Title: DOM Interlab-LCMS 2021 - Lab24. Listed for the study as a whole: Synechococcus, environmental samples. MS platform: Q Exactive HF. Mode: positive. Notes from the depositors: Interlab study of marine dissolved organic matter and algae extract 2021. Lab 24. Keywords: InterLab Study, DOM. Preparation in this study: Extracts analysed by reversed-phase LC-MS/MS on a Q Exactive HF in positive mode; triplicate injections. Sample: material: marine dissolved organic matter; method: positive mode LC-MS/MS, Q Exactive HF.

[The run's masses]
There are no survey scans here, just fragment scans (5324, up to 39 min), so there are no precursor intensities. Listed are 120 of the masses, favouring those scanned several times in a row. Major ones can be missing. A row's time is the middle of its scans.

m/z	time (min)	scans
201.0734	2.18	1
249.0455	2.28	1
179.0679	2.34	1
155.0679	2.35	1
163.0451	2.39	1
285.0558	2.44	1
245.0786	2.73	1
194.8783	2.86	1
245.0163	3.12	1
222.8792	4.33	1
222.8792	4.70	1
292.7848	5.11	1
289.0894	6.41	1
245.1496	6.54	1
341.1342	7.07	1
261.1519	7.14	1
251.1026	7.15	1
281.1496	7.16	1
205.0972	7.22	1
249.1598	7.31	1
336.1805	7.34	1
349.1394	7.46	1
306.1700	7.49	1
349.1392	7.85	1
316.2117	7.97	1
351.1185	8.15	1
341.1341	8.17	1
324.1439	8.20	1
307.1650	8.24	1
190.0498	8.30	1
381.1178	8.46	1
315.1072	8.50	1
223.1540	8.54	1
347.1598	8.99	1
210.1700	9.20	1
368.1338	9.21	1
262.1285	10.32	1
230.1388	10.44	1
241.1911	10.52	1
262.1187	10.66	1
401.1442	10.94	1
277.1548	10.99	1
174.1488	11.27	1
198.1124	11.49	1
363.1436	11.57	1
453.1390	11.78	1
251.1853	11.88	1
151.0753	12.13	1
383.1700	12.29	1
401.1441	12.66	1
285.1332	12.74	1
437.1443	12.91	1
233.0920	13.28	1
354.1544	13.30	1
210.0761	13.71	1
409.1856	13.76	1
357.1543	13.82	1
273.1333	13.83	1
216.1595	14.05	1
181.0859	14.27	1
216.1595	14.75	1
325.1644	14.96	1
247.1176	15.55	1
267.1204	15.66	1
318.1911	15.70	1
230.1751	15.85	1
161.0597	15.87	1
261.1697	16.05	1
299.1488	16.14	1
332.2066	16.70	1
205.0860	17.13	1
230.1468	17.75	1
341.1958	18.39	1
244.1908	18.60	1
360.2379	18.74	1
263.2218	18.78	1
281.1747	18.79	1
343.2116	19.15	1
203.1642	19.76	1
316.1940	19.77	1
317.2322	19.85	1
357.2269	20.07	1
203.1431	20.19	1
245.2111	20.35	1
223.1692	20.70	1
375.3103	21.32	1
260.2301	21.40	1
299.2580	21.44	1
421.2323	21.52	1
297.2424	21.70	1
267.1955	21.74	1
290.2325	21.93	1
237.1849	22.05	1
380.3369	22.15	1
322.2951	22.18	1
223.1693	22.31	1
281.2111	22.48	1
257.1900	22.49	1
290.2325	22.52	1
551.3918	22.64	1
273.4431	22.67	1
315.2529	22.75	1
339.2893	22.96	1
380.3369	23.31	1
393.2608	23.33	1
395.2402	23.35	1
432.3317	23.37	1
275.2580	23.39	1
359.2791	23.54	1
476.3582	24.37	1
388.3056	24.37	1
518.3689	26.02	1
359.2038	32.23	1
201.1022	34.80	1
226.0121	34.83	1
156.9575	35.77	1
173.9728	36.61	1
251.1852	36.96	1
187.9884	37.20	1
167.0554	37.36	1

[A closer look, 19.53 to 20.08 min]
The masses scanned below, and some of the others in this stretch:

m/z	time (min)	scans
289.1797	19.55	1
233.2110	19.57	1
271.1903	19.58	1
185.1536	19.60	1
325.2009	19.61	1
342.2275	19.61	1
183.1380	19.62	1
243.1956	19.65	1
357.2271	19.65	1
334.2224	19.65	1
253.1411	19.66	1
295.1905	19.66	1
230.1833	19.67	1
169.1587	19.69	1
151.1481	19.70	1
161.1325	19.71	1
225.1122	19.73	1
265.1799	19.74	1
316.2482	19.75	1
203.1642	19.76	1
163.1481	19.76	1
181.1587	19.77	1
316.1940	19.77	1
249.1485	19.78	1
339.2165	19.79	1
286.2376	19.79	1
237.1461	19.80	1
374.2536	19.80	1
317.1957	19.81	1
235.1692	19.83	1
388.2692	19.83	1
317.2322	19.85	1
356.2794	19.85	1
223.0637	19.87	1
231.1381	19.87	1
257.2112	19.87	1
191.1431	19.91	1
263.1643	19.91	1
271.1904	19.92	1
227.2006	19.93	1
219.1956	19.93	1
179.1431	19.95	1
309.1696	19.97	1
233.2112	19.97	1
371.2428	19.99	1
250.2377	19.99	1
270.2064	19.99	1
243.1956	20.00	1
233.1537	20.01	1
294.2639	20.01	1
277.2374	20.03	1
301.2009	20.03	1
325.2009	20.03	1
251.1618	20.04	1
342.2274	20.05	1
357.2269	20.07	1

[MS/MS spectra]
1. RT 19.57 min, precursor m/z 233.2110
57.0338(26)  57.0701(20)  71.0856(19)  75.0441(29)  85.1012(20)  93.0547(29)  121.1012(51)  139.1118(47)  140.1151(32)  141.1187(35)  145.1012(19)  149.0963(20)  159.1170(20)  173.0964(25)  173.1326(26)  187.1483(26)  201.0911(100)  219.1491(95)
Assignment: Small ions: 93.0547 C3H9O3+, 85.1012 C6H13+, 75.0441 C3H7O2+, 71.0856 C5H11+, 57.0701 C4H9+.

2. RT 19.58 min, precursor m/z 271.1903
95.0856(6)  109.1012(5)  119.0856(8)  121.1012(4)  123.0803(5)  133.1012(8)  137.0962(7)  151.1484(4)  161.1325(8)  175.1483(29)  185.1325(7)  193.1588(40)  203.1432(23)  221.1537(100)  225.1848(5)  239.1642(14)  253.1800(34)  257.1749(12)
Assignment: A weak lead: FA 14:2;O2 methyl ester, C15H26O4, [M+H]+.
Peak assignments:
257.1749 = C14H25O4+
253.1800 = C15H25O3+
239.1642 = C14H23O3+
225.1848 = C14H25O2+
221.1537 = C14H21O2+
203.1432 = C14H19O+
193.1588 = C13H21O+
185.1325 = C14H17+
175.1483 = C13H19+
161.1325 = C12H17+
151.1484 = C11H19+
137.0962 = C9H13O+
133.1012 = C10H13+
123.0803 = C8H11O+
121.1012 = C9H13+
119.0856 = C9H11+
109.1012 = C8H13+
95.0856 = C7H11+

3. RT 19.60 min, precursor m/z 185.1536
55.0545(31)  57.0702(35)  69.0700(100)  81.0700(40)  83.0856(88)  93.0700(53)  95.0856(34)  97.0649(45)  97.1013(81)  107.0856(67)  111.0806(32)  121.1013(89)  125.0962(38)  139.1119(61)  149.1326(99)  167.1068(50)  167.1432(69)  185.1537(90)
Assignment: [M+H]+ of C11H20O2; a weak lead is delta-Undecalactone, CCCCCCC1CCCC(=O)O1 or something close to it.
Peak assignments:
185.1537 = precursor
167.1432 = C11H19O+
149.1326 = C11H17+
139.1119 = C9H15O+
125.0962 = C8H13O+
121.1013 = C9H13+
111.0806 = C7H11O+
107.0856 = C8H11+
97.1013 = C7H13+
97.0649 = C6H9O+
95.0856 = C7H11+
93.0700 = C7H9+
83.0856 = C6H11+
81.0700 = C6H9+
69.0700 = C5H9+
57.0702 = C4H9+
55.0545 = C4H7+
Possible structures for C11H20O2 [M+H]+ (probability):
20% delta-Undecalactone, CCCCCCC1CCCC(=O)O1
4% CCCCCCC1(C)CCC(=O)O1
76% something else

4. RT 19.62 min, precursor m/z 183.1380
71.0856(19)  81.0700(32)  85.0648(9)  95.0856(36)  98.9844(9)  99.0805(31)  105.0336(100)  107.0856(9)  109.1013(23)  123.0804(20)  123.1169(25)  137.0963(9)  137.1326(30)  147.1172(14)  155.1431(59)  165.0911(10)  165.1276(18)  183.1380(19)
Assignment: C11H19O2+; most likely C11H18O2 as [M+H]+. No structure assigned.
Peak assignments:
183.1380 = precursor
165.1276 = C11H17O+
155.1431 = C10H19O+
147.1172 = C11H15+
137.1326 = C10H17+
137.0963 = C9H13O+
123.1169 = C9H15+
123.0804 = C8H11O+
109.1013 = C8H13+
107.0856 = C8H11+
99.0805 = C6H11O+
95.0856 = C7H11+
85.0648 = C5H9O+
81.0700 = C6H9+
71.0856 = C5H11+

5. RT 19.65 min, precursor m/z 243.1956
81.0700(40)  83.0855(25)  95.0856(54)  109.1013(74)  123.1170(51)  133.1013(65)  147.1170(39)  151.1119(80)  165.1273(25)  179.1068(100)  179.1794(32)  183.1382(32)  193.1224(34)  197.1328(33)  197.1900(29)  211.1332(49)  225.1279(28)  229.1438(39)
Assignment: C14H27O3+; most likely C14H26O3 as [M+H]+. No structure assigned.
Peak assignments:
197.1900 = C13H25O+
183.1382 = C11H19O2+
179.1794 = C13H23+
165.1273 = C11H17O+
147.1170 = C11H15+
133.1013 = C10H13+
123.1170 = C9H15+
109.1013 = C8H13+
95.0856 = C7H11+
83.0855 = C6H11+
81.0700 = C6H9+

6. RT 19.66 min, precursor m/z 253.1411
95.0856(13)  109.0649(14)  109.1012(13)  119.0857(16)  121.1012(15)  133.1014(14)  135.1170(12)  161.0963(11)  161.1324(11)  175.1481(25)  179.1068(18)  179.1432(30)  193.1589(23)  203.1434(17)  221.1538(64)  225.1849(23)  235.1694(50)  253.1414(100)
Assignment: C12H22NaO4+; most likely C12H22O4 as [M+Na]+. No structure assigned.
Peak assignments:
253.1414 = precursor
179.1432 = C12H19O+
179.1068 = C11H15O2+
161.1324 = C12H17+
161.0963 = C11H13O+
135.1170 = C10H15+
133.1014 = C10H13+
121.1012 = C9H13+
119.0857 = C9H11+
109.1012 = C8H13+
109.0649 = C7H9O+
95.0856 = C7H11+

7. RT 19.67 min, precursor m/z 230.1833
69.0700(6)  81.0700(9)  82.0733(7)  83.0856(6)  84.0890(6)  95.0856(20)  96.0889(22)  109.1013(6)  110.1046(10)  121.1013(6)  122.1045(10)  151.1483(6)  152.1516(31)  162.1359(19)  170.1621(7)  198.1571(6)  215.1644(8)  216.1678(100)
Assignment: Composition C13H25O3+; not identified further. What was isolated is the M+1 isotope of that ion.

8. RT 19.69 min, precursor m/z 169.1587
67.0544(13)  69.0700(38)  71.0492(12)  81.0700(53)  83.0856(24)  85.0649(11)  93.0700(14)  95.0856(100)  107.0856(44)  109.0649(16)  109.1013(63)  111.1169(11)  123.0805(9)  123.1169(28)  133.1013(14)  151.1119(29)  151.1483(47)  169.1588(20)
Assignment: C11H21O+; most likely C11H20O as [M+H]+. No structure assigned.
Peak assignments:
169.1588 = precursor
151.1483 = C11H19+
123.1169 = C9H15+
111.1169 = C8H15+
109.1013 = C8H13+
107.0856 = C8H11+
95.0856 = C7H11+
85.0649 = C5H9O+
83.0856 = C6H11+
81.0700 = C6H9+
71.0492 = C4H7O+
69.0700 = C5H9+
67.0544 = C5H7+
Possible structures for C11H20O [M+H]+ (probability):
5% 4,8-Dimethylnona-3,7-dien-2-ol, CC(C)=CCCC(C)=CC(C)O
5% 5,7-dimethylnon-5-en-2-one, CCC(C)C=C(C)CCC(C)=O
5% 6,8-dimethylnon-5-en-2-one, CC(=O)CCC=C(C)CC(C)C
5% 5-methyldec-5-en-2-one, CCCCC=C(C)CCC(C)=O
80% something else

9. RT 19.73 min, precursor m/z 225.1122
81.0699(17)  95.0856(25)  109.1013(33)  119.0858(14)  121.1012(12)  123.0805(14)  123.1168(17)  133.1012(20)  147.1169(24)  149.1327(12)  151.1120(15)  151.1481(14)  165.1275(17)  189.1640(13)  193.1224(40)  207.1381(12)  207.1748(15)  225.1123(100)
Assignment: C12H17O4+; most likely C12H16O4 as [M+H]+. No structure assigned.
Peak assignments:
225.1123 = precursor
151.1120 = C10H15O+
147.1169 = C11H15+
133.1012 = C10H13+
123.1168 = C9H15+
123.0805 = C8H11O+
121.1012 = C9H13+
119.0858 = C9H11+
109.1013 = C8H13+
95.0856 = C7H11+
81.0699 = C6H9+

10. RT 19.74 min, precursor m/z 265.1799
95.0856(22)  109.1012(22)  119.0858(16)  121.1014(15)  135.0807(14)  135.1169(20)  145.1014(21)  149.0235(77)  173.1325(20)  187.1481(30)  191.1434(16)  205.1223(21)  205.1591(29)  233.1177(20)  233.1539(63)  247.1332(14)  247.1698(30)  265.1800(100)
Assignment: Composition C16H25O3+; not identified further.
Peak assignments:
265.1800 = precursor
247.1698 = C16H23O2+
233.1539 = C15H21O2+
205.1591 = C14H21O+
205.1223 = C13H17O2+
191.1434 = C13H19O+
187.1481 = C14H19+
173.1325 = C13H17+
145.1014 = C11H13+
135.1169 = C10H15+
135.0807 = C9H11O+
121.1014 = C9H13+
119.0858 = C9H11+
109.1012 = C8H13+
95.0856 = C7H11+

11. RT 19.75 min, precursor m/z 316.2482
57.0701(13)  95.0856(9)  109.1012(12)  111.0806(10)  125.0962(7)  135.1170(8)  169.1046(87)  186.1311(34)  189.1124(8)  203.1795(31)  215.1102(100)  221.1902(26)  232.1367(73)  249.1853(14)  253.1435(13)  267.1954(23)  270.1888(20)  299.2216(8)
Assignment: C17H34NO4+; most likely C17H30O4 as [M+NH4]+. No structure assigned. Much of the strong signal is not assigned to this ion.

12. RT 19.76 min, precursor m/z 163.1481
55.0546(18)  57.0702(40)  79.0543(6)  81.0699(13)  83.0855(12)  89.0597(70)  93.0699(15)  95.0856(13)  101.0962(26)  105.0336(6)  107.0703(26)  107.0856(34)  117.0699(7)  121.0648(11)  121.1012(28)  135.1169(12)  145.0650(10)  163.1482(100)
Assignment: Composition C12H19+; not identified further. This ion alone may not settle the call.
Peak assignments:
163.1482 = precursor
135.1169 = C10H15+
121.1012 = C9H13+
107.0856 = C8H11+
95.0856 = C7H11+
93.0699 = C7H9+
83.0855 = C6H11+
81.0699 = C6H9+
79.0543 = C6H7+
57.0702 = C4H9+
55.0546 = C4H7+

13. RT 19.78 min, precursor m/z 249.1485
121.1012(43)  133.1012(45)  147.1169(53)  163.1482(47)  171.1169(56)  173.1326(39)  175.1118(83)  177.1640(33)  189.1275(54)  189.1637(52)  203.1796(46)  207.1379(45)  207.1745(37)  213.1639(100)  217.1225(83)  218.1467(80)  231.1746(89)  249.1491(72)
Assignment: Composition C15H21O3+; not identified further.
Peak assignments:
249.1491 = precursor
217.1225 = C14H17O2+
207.1379 = C13H19O2+
189.1275 = C13H17O+
177.1640 = C13H21+
175.1118 = C12H15O+
173.1326 = C13H17+
171.1169 = C13H15+
163.1482 = C12H19+
147.1169 = C11H15+
133.1012 = C10H13+
121.1012 = C9H13+

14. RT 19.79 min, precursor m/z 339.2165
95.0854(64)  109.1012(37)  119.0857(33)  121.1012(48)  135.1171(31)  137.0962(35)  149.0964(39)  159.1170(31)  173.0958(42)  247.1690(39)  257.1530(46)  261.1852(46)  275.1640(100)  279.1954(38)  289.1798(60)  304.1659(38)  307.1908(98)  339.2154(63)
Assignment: C19H31O5+; most likely C19H30O5 as [M+H]+. No structure assigned.
Peak assignments:
339.2154 = precursor
307.1908 = C18H27O4+
289.1798 = C18H25O3+
279.1954 = C17H27O3+
275.1640 = C17H23O3+
261.1852 = C17H25O2+
257.1530 = C17H21O2+
247.1690 = C16H23O2+
173.0958 = C12H13O+
159.1170 = C12H15+
149.0964 = C10H13O+
137.0962 = C9H13O+
135.1171 = C10H15+
121.1012 = C9H13+
119.0857 = C9H11+
109.1012 = C8H13+
95.0854 = C7H11+

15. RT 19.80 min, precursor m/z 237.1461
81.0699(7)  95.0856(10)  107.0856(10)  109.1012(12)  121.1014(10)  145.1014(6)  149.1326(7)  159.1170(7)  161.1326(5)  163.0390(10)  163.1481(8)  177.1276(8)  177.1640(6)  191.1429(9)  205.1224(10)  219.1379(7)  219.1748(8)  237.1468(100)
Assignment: Tentative composition C12H22NaO3+. This scan alone may not settle the call.
Peak assignments:
237.1468 = precursor
177.1276 = C12H17O+
163.1481 = C12H19+
161.1326 = C12H17+
159.1170 = C12H15+
149.1326 = C11H17+
145.1014 = C11H13+
121.1014 = C9H13+
109.1012 = C8H13+
107.0856 = C8H11+
95.0856 = C7H11+
81.0699 = C6H9+

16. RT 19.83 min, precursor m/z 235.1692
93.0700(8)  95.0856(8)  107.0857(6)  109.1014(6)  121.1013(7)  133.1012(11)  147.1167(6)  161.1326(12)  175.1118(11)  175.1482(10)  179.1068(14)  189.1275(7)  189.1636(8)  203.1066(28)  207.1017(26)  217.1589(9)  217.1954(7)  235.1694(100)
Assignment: Composition C15H23O2+; not identified further.
Peak assignments:
235.1694 = precursor
217.1589 = C15H21O+
189.1636 = C14H21+
189.1275 = C13H17O+
179.1068 = C11H15O2+
175.1482 = C13H19+
175.1118 = C12H15O+
161.1326 = C12H17+
147.1167 = C11H15+
133.1012 = C10H13+
121.1013 = C9H13+
109.1014 = C8H13+
107.0857 = C8H11+
95.0856 = C7H11+
93.0700 = C7H9+

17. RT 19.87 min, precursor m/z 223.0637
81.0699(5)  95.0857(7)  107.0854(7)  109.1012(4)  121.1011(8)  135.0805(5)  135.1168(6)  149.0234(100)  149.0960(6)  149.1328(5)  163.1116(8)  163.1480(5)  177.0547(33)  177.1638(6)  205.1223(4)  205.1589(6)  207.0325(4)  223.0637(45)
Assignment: Small ions: 135.0805 C9H11O+, 107.0854 C8H11+, 95.0857 C7H11+.

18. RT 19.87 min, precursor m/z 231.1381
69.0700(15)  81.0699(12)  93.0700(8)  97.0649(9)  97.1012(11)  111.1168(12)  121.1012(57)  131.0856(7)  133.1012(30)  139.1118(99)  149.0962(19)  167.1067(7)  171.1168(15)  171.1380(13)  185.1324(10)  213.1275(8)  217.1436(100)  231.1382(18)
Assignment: Composition C15H19O2+; not identified further.
Peak assignments:
231.1382 = precursor
213.1275 = C15H17O+
185.1324 = C14H17+
171.1168 = C13H15+
167.1067 = C10H15O2+
149.0962 = C10H13O+
139.1118 = C9H15O+
133.1012 = C10H13+
131.0856 = C10H11+
121.1012 = C9H13+
111.1168 = C8H15+
97.1012 = C7H13+
97.0649 = C6H9O+
93.0700 = C7H9+
81.0699 = C6H9+
69.0700 = C5H9+

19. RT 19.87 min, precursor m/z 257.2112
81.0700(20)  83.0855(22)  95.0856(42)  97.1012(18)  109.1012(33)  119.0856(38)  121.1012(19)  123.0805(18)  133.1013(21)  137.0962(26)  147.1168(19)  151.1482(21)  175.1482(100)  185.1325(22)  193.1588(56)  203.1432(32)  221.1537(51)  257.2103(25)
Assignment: C15H29O3+; most likely C15H28O3 as [M+H]+. No structure assigned.
Peak assignments:
257.2103 = precursor
193.1588 = C13H21O+
175.1482 = C13H19+
151.1482 = C11H19+
137.0962 = C9H13O+
133.1013 = C10H13+
123.0805 = C8H11O+
121.1012 = C9H13+
119.0856 = C9H11+
109.1012 = C8H13+
97.1012 = C7H13+
95.0856 = C7H11+
83.0855 = C6H11+
81.0700 = C6H9+

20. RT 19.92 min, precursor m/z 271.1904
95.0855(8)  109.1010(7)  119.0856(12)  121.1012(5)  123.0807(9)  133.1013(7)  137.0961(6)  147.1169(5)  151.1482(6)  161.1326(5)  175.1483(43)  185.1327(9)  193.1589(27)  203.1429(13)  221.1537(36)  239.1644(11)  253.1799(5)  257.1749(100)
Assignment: A weak lead: FA 14:2;O2 methyl ester, C15H26O4, [M+H]+.
Peak assignments:
257.1749 = C14H25O4+
253.1799 = C15H25O3+
239.1644 = C14H23O3+
221.1537 = C14H21O2+
203.1429 = C14H19O+
193.1589 = C13H21O+
185.1327 = C14H17+
175.1483 = C13H19+
161.1326 = C12H17+
151.1482 = C11H19+
147.1169 = C11H15+
137.0961 = C9H13O+
133.1013 = C10H13+
123.0807 = C8H11O+
121.1012 = C9H13+
119.0856 = C9H11+
109.1010 = C8H13+
95.0855 = C7H11+

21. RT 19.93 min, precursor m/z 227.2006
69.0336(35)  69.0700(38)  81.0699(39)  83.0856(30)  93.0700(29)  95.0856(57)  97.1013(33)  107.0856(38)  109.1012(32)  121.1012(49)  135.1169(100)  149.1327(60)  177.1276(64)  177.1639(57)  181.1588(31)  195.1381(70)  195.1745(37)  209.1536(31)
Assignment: Composition C14H27O2+; not identified further.
Peak assignments:
195.1745 = C13H23O+
181.1588 = C12H21O+
177.1639 = C13H21+
149.1327 = C11H17+
121.1012 = C9H13+
109.1012 = C8H13+
107.0856 = C8H11+
97.1013 = C7H13+
95.0856 = C7H11+
93.0700 = C7H9+
83.0856 = C6H11+
81.0699 = C6H9+
69.0700 = C5H9+
69.0336 = C4H5O+

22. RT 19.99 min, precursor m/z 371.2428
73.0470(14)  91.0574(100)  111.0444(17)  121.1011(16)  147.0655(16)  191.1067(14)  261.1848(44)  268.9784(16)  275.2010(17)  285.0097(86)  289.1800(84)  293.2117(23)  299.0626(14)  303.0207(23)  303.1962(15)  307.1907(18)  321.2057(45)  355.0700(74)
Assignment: C20H35O6+; most likely C20H34O6 as [M+H]+. No structure assigned.
Peak assignments:
321.2057 = C19H29O4+
307.1907 = C18H27O4+
303.1962 = C19H27O3+
293.2117 = C18H29O3+
289.1800 = C18H25O3+
275.2010 = C18H27O2+
261.1848 = C17H25O2+
191.1067 = C12H15O2+
147.0655 = C6H11O4+
121.1011 = C9H13+
111.0444 = C6H7O2+

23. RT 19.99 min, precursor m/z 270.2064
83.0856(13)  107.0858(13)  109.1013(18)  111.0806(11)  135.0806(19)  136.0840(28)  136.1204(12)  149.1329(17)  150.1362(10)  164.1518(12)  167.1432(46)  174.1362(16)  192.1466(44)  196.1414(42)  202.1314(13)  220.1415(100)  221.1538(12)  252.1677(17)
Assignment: C15H28NO3+; most likely C15H24O3 as [M+NH4]+. No structure assigned. Much of the strong signal is not assigned to this ion.

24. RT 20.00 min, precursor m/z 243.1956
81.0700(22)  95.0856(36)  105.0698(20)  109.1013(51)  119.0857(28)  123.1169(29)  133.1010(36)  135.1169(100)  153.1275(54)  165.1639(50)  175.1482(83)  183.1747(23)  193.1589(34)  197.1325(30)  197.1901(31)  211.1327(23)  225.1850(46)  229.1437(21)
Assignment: C14H27O3+; most likely C14H26O3 as [M+H]+. No structure assigned.
Peak assignments:
225.1850 = C14H25O2+
197.1901 = C13H25O+
193.1589 = C13H21O+
183.1747 = C12H23O+
175.1482 = C13H19+
165.1639 = C12H21+
153.1275 = C10H17O+
133.1010 = C10H13+
123.1169 = C9H15+
119.0857 = C9H11+
109.1013 = C8H13+
105.0698 = C8H9+
95.0856 = C7H11+
81.0700 = C6H9+

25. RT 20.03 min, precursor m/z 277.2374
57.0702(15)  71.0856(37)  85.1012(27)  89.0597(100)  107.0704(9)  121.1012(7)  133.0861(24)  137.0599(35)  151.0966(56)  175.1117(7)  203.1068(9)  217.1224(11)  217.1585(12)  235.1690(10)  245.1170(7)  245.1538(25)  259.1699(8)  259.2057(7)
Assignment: [M+H]+ of C15H32O4; a weak lead is 2-[2-(2-nonoxyethoxy)ethoxy]ethanol, CCCCCCCCCOCCOCCOCCO or something close to it.
Peak assignments:
151.0966 = C6H15O4+
121.1012 = C9H13+
107.0704 = C4H11O3+
85.1012 = C6H13+
71.0856 = C5H11+
57.0702 = C4H9+
Possible structures for C15H32O4 [M+H]+ (probability):
25% 2-[2-(2-nonoxyethoxy)ethoxy]ethanol, CCCCCCCCCOCCOCCOCCO
75% something else

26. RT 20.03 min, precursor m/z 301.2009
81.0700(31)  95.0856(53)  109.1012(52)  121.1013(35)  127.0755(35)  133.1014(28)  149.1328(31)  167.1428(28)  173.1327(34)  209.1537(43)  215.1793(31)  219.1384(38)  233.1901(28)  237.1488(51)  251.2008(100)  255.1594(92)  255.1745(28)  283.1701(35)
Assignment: C16H29O5+; most likely C16H28O5 as [M+H]+. No structure assigned.
Peak assignments:
255.1594 = C14H23O4+
237.1488 = C14H21O3+
219.1384 = C14H19O2+
209.1537 = C13H21O2+
173.1327 = C13H17+
167.1428 = C11H19O+
149.1328 = C11H17+
133.1014 = C10H13+
127.0755 = C7H11O2+
121.1013 = C9H13+
109.1012 = C8H13+
95.0856 = C7H11+
81.0700 = C6H9+

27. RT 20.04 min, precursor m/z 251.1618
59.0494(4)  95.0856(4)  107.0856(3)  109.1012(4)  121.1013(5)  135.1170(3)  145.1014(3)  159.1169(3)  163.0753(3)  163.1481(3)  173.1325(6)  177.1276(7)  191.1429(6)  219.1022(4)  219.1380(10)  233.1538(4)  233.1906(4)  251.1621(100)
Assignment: C13H24NaO3+; most likely C13H24O3 as [M+Na]+. No structure assigned. This ion alone may not settle the call.
Peak assignments:
251.1621 = precursor
191.1429 = C13H19O+
177.1276 = C12H17O+
173.1325 = C13H17+
163.1481 = C12H19+
159.1169 = C12H15+
145.1014 = C11H13+
135.1170 = C10H15+
121.1013 = C9H13+
109.1012 = C8H13+
107.0856 = C8H11+
95.0856 = C7H11+
59.0494 = C3H7O+

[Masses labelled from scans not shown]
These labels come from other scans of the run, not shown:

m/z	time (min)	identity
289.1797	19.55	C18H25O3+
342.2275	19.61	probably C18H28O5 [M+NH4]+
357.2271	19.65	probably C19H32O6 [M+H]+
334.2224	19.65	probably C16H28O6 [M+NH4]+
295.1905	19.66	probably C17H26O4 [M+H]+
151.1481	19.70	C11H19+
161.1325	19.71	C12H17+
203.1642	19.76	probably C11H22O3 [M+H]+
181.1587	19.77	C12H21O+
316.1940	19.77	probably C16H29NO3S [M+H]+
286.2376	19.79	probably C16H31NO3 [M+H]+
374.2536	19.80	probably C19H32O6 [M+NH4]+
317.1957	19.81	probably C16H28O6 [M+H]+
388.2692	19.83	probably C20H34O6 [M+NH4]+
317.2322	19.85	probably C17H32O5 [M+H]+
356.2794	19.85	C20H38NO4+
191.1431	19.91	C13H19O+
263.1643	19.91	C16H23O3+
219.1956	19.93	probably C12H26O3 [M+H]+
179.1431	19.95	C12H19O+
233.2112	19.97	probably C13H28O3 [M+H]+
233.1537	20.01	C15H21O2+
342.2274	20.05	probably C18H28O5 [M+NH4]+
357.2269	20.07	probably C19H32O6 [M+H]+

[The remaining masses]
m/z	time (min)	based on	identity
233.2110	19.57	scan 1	unknown
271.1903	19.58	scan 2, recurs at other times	tentatively FA 14:2;O2 methyl ester, C15H26O4 [M+H]+ (perhaps background, or a peak's tail)
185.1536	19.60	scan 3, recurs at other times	tentatively delta-Undecalactone or an isomer, C11H20O2 [M+H]+ (perhaps background, or a peak's tail)
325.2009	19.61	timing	probably [M+H]+ of the molecule that gives 342.2275 (C18H28O5)
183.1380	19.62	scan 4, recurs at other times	probably C11H18O2 [M+H]+ (perhaps background, or a peak's tail)
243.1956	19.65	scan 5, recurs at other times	probably C14H26O3 [M+H]+ (perhaps background, or a peak's tail)
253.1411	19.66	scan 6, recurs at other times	probably C12H22O4 [M+Na]+ (perhaps background, or a peak's tail)
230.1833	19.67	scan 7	perhaps an isotope peak of C13H25O3+
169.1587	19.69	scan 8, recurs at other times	probably C11H20O [M+H]+ (perhaps background, or a peak's tail)
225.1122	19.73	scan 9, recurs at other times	probably C12H16O4 [M+H]+ (perhaps background, or a peak's tail)
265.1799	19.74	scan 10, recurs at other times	C16H25O3+ (perhaps background, or a peak's tail)
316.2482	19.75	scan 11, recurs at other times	probably C17H30O4 [M+NH4]+ (the spectrum may be mixed) (perhaps background, or a peak's tail)
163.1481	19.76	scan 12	probably C12H19+
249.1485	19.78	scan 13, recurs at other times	C15H21O3+ (perhaps background, or a peak's tail)
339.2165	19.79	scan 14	probably C19H30O5 [M+H]+
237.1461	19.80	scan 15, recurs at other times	tentatively C12H22NaO3+ (perhaps background, or a peak's tail)
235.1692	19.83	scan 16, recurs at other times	C15H23O2+ (perhaps background, or a peak's tail)
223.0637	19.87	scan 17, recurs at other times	unknown (perhaps background, or a peak's tail)
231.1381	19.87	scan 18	C15H19O2+
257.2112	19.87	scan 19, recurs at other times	probably C15H28O3 [M+H]+ (perhaps background, or a peak's tail)
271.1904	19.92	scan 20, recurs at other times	tentatively FA 14:2;O2 methyl ester, C15H26O4 [M+H]+ (perhaps background, or a peak's tail)
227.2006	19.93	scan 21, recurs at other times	C14H27O2+ (perhaps background, or a peak's tail)
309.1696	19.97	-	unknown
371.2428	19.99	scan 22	probably C20H34O6 [M+H]+
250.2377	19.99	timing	probably [M+NH4]+ of the molecule that gives 233.2112 (C13H28O3)
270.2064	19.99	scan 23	probably C15H24O3 [M+NH4]+ (the spectrum may be mixed)
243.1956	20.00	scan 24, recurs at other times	probably C14H26O3 [M+H]+ (perhaps background, or a peak's tail)
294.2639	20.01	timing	probably [M+NH4]+ of the molecule that gives 277.2374 (tentatively 2-[2-(2-nonoxyethoxy)ethoxy]ethanol or an isomer), usually a lab contaminant
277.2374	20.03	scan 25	tentatively 2-[2-(2-nonoxyethoxy)ethoxy]ethanol or an isomer, C15H32O4 [M+H]+, usually a lab contaminant
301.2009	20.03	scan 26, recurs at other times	probably C16H28O5 [M+H]+ (perhaps background, or a peak's tail)
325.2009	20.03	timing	probably [M+H]+ of the molecule that gives 342.2274 (C18H28O5)
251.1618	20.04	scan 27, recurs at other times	probably C13H24O3 [M+Na]+ (perhaps background, or a peak's tail)

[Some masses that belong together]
- At 19.61 min, 2 masses probably come from one molecule, C18H28O5: 342.2275 [M+NH4]+ and 325.2009 [M+H]+.
- At 19.97 min, 2 masses probably come from one molecule, C13H28O3: 233.2112 [M+H]+ and 250.2377 [M+NH4]+.
- At 20.03 min, 2 masses probably come from one molecule, tentatively 2-[2-(2-nonoxyethoxy)ethoxy]ethanol or an isomer (C15H32O4), usually a lab contaminant: 277.2374 [M+H]+ and 294.2639 [M+NH4]+.
- At 20.05 min, 2 masses probably come from one molecule, C18H28O5: 342.2274 [M+NH4]+ and 325.2009 [M+H]+.